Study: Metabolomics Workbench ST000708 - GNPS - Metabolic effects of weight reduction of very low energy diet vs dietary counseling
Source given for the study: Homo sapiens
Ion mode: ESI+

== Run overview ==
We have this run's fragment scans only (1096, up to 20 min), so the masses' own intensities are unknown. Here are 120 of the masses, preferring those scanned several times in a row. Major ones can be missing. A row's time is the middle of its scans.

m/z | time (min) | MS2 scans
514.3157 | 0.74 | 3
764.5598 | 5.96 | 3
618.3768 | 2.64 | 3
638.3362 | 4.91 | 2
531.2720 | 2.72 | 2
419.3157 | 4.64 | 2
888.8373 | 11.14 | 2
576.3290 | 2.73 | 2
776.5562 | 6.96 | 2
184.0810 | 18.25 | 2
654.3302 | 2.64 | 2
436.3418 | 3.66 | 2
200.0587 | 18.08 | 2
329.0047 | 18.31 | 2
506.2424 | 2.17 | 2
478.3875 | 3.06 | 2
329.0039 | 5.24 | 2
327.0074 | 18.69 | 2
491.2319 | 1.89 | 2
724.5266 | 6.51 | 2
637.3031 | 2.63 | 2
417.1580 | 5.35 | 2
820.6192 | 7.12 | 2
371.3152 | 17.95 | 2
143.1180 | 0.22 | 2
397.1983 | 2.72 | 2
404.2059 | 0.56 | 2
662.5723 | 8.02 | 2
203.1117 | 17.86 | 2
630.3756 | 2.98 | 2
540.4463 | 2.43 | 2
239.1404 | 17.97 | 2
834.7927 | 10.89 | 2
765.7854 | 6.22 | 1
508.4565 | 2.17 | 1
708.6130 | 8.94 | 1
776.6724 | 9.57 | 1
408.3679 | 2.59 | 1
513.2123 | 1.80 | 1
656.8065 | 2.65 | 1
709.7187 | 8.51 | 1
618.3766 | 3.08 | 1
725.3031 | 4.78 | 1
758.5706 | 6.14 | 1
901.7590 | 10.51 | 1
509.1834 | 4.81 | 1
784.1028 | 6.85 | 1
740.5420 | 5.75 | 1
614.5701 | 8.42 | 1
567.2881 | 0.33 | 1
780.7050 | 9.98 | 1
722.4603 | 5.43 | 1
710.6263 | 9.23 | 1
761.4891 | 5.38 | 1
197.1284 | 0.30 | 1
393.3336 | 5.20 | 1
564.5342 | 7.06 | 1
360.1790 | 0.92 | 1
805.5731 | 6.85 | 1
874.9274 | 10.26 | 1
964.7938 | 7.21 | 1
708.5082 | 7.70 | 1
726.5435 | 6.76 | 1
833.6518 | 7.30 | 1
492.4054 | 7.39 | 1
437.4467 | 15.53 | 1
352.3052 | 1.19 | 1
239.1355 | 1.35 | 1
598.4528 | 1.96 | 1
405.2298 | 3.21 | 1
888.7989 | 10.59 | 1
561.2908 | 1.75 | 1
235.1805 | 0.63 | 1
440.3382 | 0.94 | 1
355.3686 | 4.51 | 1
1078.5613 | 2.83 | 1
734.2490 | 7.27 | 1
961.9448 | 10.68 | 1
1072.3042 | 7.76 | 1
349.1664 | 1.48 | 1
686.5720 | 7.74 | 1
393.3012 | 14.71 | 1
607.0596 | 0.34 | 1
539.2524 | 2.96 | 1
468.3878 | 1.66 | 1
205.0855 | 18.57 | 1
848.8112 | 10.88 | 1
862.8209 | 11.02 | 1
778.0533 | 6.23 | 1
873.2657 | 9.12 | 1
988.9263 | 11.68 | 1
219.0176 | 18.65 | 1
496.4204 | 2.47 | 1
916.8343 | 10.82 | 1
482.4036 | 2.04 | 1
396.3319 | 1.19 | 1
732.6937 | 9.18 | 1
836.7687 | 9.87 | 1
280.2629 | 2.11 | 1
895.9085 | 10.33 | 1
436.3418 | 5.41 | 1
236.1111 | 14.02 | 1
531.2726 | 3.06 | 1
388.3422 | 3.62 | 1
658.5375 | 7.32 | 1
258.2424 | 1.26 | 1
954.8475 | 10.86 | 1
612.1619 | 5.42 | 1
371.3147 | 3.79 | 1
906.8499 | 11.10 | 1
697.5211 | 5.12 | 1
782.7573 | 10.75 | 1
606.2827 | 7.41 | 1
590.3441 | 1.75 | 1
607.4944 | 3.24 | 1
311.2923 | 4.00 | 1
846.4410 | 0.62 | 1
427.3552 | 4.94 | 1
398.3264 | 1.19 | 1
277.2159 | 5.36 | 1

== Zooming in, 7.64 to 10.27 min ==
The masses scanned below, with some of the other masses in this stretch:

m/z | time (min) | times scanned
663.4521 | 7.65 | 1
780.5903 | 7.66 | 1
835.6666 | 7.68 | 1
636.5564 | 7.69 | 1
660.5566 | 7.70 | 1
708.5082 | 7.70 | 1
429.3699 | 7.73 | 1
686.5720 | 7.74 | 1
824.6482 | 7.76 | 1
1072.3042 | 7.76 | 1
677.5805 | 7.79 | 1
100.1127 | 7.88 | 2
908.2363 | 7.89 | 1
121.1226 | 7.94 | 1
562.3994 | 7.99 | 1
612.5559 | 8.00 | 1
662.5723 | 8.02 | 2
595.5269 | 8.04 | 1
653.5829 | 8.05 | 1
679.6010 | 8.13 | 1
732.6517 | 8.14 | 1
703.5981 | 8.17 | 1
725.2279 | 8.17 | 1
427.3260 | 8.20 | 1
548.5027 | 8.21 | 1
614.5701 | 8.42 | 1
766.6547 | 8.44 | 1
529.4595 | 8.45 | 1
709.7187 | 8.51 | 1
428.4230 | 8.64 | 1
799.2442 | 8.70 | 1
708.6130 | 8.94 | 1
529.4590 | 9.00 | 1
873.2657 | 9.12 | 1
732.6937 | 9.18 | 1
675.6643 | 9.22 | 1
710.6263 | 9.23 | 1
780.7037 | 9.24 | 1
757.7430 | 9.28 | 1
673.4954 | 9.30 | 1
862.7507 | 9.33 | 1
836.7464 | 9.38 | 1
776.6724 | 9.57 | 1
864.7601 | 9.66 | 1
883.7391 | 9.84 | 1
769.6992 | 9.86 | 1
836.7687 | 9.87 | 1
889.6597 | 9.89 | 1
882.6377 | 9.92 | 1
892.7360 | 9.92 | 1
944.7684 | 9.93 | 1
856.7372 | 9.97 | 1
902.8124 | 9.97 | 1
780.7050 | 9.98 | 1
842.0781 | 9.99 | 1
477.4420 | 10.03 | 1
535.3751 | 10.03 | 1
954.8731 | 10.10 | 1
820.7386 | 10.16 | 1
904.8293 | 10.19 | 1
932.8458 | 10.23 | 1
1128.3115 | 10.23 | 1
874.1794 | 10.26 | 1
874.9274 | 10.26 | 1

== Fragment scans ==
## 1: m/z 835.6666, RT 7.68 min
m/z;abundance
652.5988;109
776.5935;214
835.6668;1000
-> [M+Na]+ of SM 42:2;O2, C47H93N2O6P. Estimated probability 0.95.
Fragment ions: 835.6668 C47H93N2NaO6P+ precursor; 776.5935 C44H84NNaO6P+ (C3H9N lost)

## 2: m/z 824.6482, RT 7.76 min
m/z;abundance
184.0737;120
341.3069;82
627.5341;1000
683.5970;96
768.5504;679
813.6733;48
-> Tentative composition C48H91NO7P+. This scan alone may not settle the call. Estimated probability 0.53.
Fragment ions: 683.5970 C45H79O4+; 627.5341 C41H71O4+; 341.3069 C21H41O3+; 184.0737 C5H15NO4P+

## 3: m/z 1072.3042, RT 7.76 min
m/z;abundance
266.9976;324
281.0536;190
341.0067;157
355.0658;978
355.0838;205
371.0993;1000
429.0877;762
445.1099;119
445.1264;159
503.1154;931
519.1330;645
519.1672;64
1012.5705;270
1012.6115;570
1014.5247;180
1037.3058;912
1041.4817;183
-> Likely siloxane background ion. This scan alone may not settle the call. Estimated probability 0.93.

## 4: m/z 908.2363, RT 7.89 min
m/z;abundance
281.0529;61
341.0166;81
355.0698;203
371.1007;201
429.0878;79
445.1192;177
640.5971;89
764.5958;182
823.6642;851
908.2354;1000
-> Likely siloxane background ion. This scan alone may not settle the call. Estimated probability 0.93.

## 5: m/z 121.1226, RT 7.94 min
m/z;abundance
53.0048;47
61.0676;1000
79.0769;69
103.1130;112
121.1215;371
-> Tentative composition C6H17O2+. Much of the strong signal is not assigned to this ion.

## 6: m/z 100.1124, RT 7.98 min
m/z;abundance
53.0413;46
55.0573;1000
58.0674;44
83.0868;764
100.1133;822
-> Ion formula C6H14N+; adduct and structure open.

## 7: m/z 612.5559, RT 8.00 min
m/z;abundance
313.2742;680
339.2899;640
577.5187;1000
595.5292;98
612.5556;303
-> DG 16:0_18:1, C37H70O5, [M+NH4]+; diacylglycerol by its class-specific fragments.
Fragment ions: 612.5556 C37H74NO5+ precursor; 595.5292 C37H71O5+ (NH3 lost); 577.5187 C37H69O4+ (H2O + NH3 lost); 339.2899 C21H39O3+; 313.2742 C19H37O3+

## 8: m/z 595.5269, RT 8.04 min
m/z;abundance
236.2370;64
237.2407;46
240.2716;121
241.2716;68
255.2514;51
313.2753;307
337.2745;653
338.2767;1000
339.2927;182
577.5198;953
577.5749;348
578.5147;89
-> Appears at about the same time as scan 7, and together they fit one molecule, C37H70O5, as [M+NH4]+ there and [M+H]+ here. So this ion is probably C37H71O5+.
Fragment ions: 577.5198 C37H69O4+ (H2O lost); 337.2745 C21H37O3+; 313.2753 C19H37O3+

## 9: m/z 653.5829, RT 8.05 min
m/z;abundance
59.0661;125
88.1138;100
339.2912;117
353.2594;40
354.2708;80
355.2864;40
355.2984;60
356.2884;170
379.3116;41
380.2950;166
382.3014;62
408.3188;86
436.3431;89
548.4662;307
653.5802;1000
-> Ion formula C39H77N2O5+; adduct and structure open. Another ion of the same compound would help confirm this.

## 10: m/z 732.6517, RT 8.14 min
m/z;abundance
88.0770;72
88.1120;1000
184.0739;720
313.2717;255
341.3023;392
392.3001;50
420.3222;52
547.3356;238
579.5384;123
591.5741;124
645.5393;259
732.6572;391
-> Fragments with one fitting formula: 88.1120 C5H14N+, 88.0770 C4H10NO+. No formula scored well. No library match.

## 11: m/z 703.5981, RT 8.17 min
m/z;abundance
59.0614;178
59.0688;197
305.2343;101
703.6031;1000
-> Ion formula C43H79N2O5+; adduct and structure open. Another ion of the same compound would help confirm this. Estimated probability 0.91.
Fragment ions: 703.6031 C43H79N2O5+ precursor; 305.2343 C16H33O5+; 59.0614 C2H7N2+

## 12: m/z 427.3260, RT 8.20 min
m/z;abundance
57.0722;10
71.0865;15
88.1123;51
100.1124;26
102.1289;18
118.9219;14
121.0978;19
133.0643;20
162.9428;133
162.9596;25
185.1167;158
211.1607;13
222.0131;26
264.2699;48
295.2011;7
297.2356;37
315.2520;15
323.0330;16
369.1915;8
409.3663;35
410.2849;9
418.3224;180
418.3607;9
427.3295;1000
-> Fragments with one fitting formula: 102.1289 C6H16N+, 100.1124 C6H14N+, 88.1123 C5H14N+, 71.0865 C5H11+. No formula scored well. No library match.

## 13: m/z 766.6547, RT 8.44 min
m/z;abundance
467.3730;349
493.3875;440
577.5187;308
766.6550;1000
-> Tentative composition C46H88NO7+.
Fragment ions: 766.6550 C46H88NO7+ precursor; 577.5187 C37H69O4+; 493.3875 C30H53O5+; 467.3730 C28H51O5+

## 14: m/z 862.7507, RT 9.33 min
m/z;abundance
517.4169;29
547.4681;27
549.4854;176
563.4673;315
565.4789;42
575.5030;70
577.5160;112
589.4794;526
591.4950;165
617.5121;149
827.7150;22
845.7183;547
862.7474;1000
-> Ion C53H100NO7+, likely [M+NH4]+ of C53H96O7; structure open. Estimated probability 0.98.
Fragment ions: 862.7474 C53H100NO7+ precursor; 845.7183 C53H97O7+ (NH3 lost); 827.7150 C53H95O6+ (H2O + NH3 lost); 617.5121 C39H69O5+; 591.4950 C37H67O5+; 589.4794 C37H65O5+; 577.5160 C37H69O4+; 575.5030 C37H67O4+; 563.4673 C35H63O5+; 549.4854 C35H65O4+

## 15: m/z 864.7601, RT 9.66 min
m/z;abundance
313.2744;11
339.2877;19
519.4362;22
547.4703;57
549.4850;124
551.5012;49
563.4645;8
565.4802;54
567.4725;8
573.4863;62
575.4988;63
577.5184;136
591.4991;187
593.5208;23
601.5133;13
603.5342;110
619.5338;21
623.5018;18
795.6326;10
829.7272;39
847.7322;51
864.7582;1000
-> Mass differences fit NH3 to 847.7322, H2O + NH3 to 829.7272. No formula scored well. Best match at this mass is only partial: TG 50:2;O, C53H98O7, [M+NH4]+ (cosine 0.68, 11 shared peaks). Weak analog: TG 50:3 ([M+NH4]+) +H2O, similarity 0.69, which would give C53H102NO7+.

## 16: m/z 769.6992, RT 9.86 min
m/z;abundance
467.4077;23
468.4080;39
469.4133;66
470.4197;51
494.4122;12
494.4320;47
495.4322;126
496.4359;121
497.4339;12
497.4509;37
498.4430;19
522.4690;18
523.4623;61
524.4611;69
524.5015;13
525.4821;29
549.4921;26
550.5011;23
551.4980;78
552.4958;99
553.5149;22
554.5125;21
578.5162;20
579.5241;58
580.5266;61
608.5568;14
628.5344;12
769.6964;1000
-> No formula scored well. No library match. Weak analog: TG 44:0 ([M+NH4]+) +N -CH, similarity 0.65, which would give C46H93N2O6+.

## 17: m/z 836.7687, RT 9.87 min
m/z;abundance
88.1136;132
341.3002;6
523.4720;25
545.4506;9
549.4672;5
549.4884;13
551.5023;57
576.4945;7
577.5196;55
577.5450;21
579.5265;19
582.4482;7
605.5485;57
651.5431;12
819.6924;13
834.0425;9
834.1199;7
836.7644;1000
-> Ion formula C52H102NO6+; adduct and structure open. Estimated probability 0.99.
Fragment ions: 836.7644 C52H102NO6+ precursor; 605.5485 C39H73O4+; 577.5196 C37H69O4+; 551.5023 C35H67O4+; 549.4884 C35H65O4+; 523.4720 C33H63O4+

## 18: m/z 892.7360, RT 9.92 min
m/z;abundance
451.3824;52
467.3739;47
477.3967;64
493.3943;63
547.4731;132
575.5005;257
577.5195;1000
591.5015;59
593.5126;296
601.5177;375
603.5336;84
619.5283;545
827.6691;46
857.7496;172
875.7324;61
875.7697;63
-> Ion C57H98NO6+, likely [M+NH4]+ of C57H94O6; structure open. This scan alone may not settle the call. Estimated probability 0.87.
Fragment ions: 619.5283 C39H71O5+; 603.5336 C39H71O4+; 601.5177 C39H69O4+; 593.5126 C37H69O5+; 577.5195 C37H69O4+; 575.5005 C37H67O4+; 547.4731 C35H63O4+; 477.3967 C30H53O4+; 467.3739 C28H51O5+

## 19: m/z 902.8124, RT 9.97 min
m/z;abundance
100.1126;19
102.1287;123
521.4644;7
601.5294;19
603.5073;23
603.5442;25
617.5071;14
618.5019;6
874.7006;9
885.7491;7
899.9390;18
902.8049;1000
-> Fragments with one fitting formula: 102.1287 C6H16N+, 100.1126 C6H14N+. No formula scored well. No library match.

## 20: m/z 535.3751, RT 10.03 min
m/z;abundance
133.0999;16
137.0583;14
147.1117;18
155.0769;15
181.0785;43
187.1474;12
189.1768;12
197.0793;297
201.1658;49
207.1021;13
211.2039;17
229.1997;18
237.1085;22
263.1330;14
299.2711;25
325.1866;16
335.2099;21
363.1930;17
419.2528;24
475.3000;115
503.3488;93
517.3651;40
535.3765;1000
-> Mass differences fit H2O to 517.3651, CH4O to 503.3488. No formula scored well. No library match.

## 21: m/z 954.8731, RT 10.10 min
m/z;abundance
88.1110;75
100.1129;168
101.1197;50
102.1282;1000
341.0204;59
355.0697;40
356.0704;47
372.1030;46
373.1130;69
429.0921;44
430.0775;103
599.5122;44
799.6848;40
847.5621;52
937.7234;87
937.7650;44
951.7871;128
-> Fragments with one fitting formula: 102.1282 C6H16N+, 100.1129 C6H14N+, 88.1110 C5H14N+. No formula scored well. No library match.

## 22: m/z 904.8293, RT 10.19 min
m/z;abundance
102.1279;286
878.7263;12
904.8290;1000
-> Tentative composition C57H110NO6+. Estimated probability 0.86.

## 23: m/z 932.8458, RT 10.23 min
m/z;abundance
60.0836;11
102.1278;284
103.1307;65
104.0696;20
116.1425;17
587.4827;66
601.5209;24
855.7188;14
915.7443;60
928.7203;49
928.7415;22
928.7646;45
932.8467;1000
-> Fragments with one fitting formula: 116.1425 C7H18N+, 104.0696 C4H10NO2+, 102.1278 C6H16N+. No formula scored well. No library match.

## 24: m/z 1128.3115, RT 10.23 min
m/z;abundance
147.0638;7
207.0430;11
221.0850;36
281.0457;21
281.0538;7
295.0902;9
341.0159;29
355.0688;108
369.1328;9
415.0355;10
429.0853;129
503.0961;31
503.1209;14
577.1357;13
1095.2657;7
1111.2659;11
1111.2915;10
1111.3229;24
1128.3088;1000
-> Likely siloxane background ion. Estimated probability 0.95.

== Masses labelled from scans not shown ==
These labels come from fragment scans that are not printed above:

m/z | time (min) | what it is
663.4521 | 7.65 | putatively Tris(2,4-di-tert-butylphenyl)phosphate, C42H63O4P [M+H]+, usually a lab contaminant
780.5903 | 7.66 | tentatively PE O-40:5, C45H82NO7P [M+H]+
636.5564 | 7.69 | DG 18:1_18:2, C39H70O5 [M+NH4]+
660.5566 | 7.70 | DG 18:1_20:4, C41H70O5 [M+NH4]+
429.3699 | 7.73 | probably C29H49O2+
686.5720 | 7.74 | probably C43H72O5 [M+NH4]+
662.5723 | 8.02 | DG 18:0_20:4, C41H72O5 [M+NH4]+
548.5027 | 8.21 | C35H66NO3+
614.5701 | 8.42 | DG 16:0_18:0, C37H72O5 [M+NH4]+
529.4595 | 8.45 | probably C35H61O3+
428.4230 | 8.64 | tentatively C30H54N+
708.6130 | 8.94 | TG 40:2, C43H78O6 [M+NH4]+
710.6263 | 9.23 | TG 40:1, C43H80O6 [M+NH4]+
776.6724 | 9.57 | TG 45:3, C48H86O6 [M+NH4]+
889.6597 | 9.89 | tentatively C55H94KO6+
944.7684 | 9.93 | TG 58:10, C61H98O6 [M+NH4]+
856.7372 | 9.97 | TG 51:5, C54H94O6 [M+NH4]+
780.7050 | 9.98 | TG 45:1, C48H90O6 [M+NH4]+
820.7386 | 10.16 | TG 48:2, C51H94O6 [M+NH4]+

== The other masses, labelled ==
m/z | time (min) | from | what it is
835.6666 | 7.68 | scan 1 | SM 42:2;O2, C47H93N2O6P [M+Na]+
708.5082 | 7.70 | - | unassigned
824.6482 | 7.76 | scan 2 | tentatively C48H91NO7P+
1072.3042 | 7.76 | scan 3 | probably a siloxane background ion
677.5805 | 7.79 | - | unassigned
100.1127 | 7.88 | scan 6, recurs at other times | probably C6H14N+ (perhaps background, or a peak's tail)
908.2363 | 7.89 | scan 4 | probably a siloxane background ion
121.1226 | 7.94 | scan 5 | tentatively C6H17O2+ (the spectrum may be mixed)
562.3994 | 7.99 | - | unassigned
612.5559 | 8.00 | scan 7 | DG 16:0_18:1, C37H70O5 [M+NH4]+
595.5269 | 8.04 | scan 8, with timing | probably [M+H]+ of the molecule that gives 612.5559 (DG 16:0_18:1)
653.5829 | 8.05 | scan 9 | probably C39H77N2O5+
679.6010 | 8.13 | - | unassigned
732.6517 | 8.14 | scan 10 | unassigned
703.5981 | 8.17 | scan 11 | probably C43H79N2O5+
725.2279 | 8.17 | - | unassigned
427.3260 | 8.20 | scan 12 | unassigned
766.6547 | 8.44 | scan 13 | tentatively C46H88NO7+
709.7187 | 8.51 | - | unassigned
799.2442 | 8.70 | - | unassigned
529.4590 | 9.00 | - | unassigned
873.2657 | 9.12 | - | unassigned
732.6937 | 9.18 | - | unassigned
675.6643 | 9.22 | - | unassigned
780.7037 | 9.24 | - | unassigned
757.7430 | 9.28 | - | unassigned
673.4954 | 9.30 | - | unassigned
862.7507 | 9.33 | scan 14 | probably C53H96O7 [M+NH4]+
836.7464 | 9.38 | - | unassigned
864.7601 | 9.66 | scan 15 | unassigned
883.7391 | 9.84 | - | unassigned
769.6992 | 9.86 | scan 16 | unassigned
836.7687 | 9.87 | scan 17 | C52H102NO6+
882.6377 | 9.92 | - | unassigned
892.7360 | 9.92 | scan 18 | probably C57H94O6 [M+NH4]+
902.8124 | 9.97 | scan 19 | unassigned
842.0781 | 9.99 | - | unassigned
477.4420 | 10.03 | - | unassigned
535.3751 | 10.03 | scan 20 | unassigned
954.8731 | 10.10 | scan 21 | unassigned
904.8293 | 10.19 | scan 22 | tentatively C57H110NO6+
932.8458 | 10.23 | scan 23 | unassigned
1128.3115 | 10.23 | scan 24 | probably a siloxane background ion
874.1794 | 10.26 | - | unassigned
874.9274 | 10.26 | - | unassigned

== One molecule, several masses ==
- At 8.00 min, 2 masses probably come from one molecule, DG 16:0_18:1 (C37H70O5): 612.5559 [M+NH4]+ and 595.5269 [M+H]+.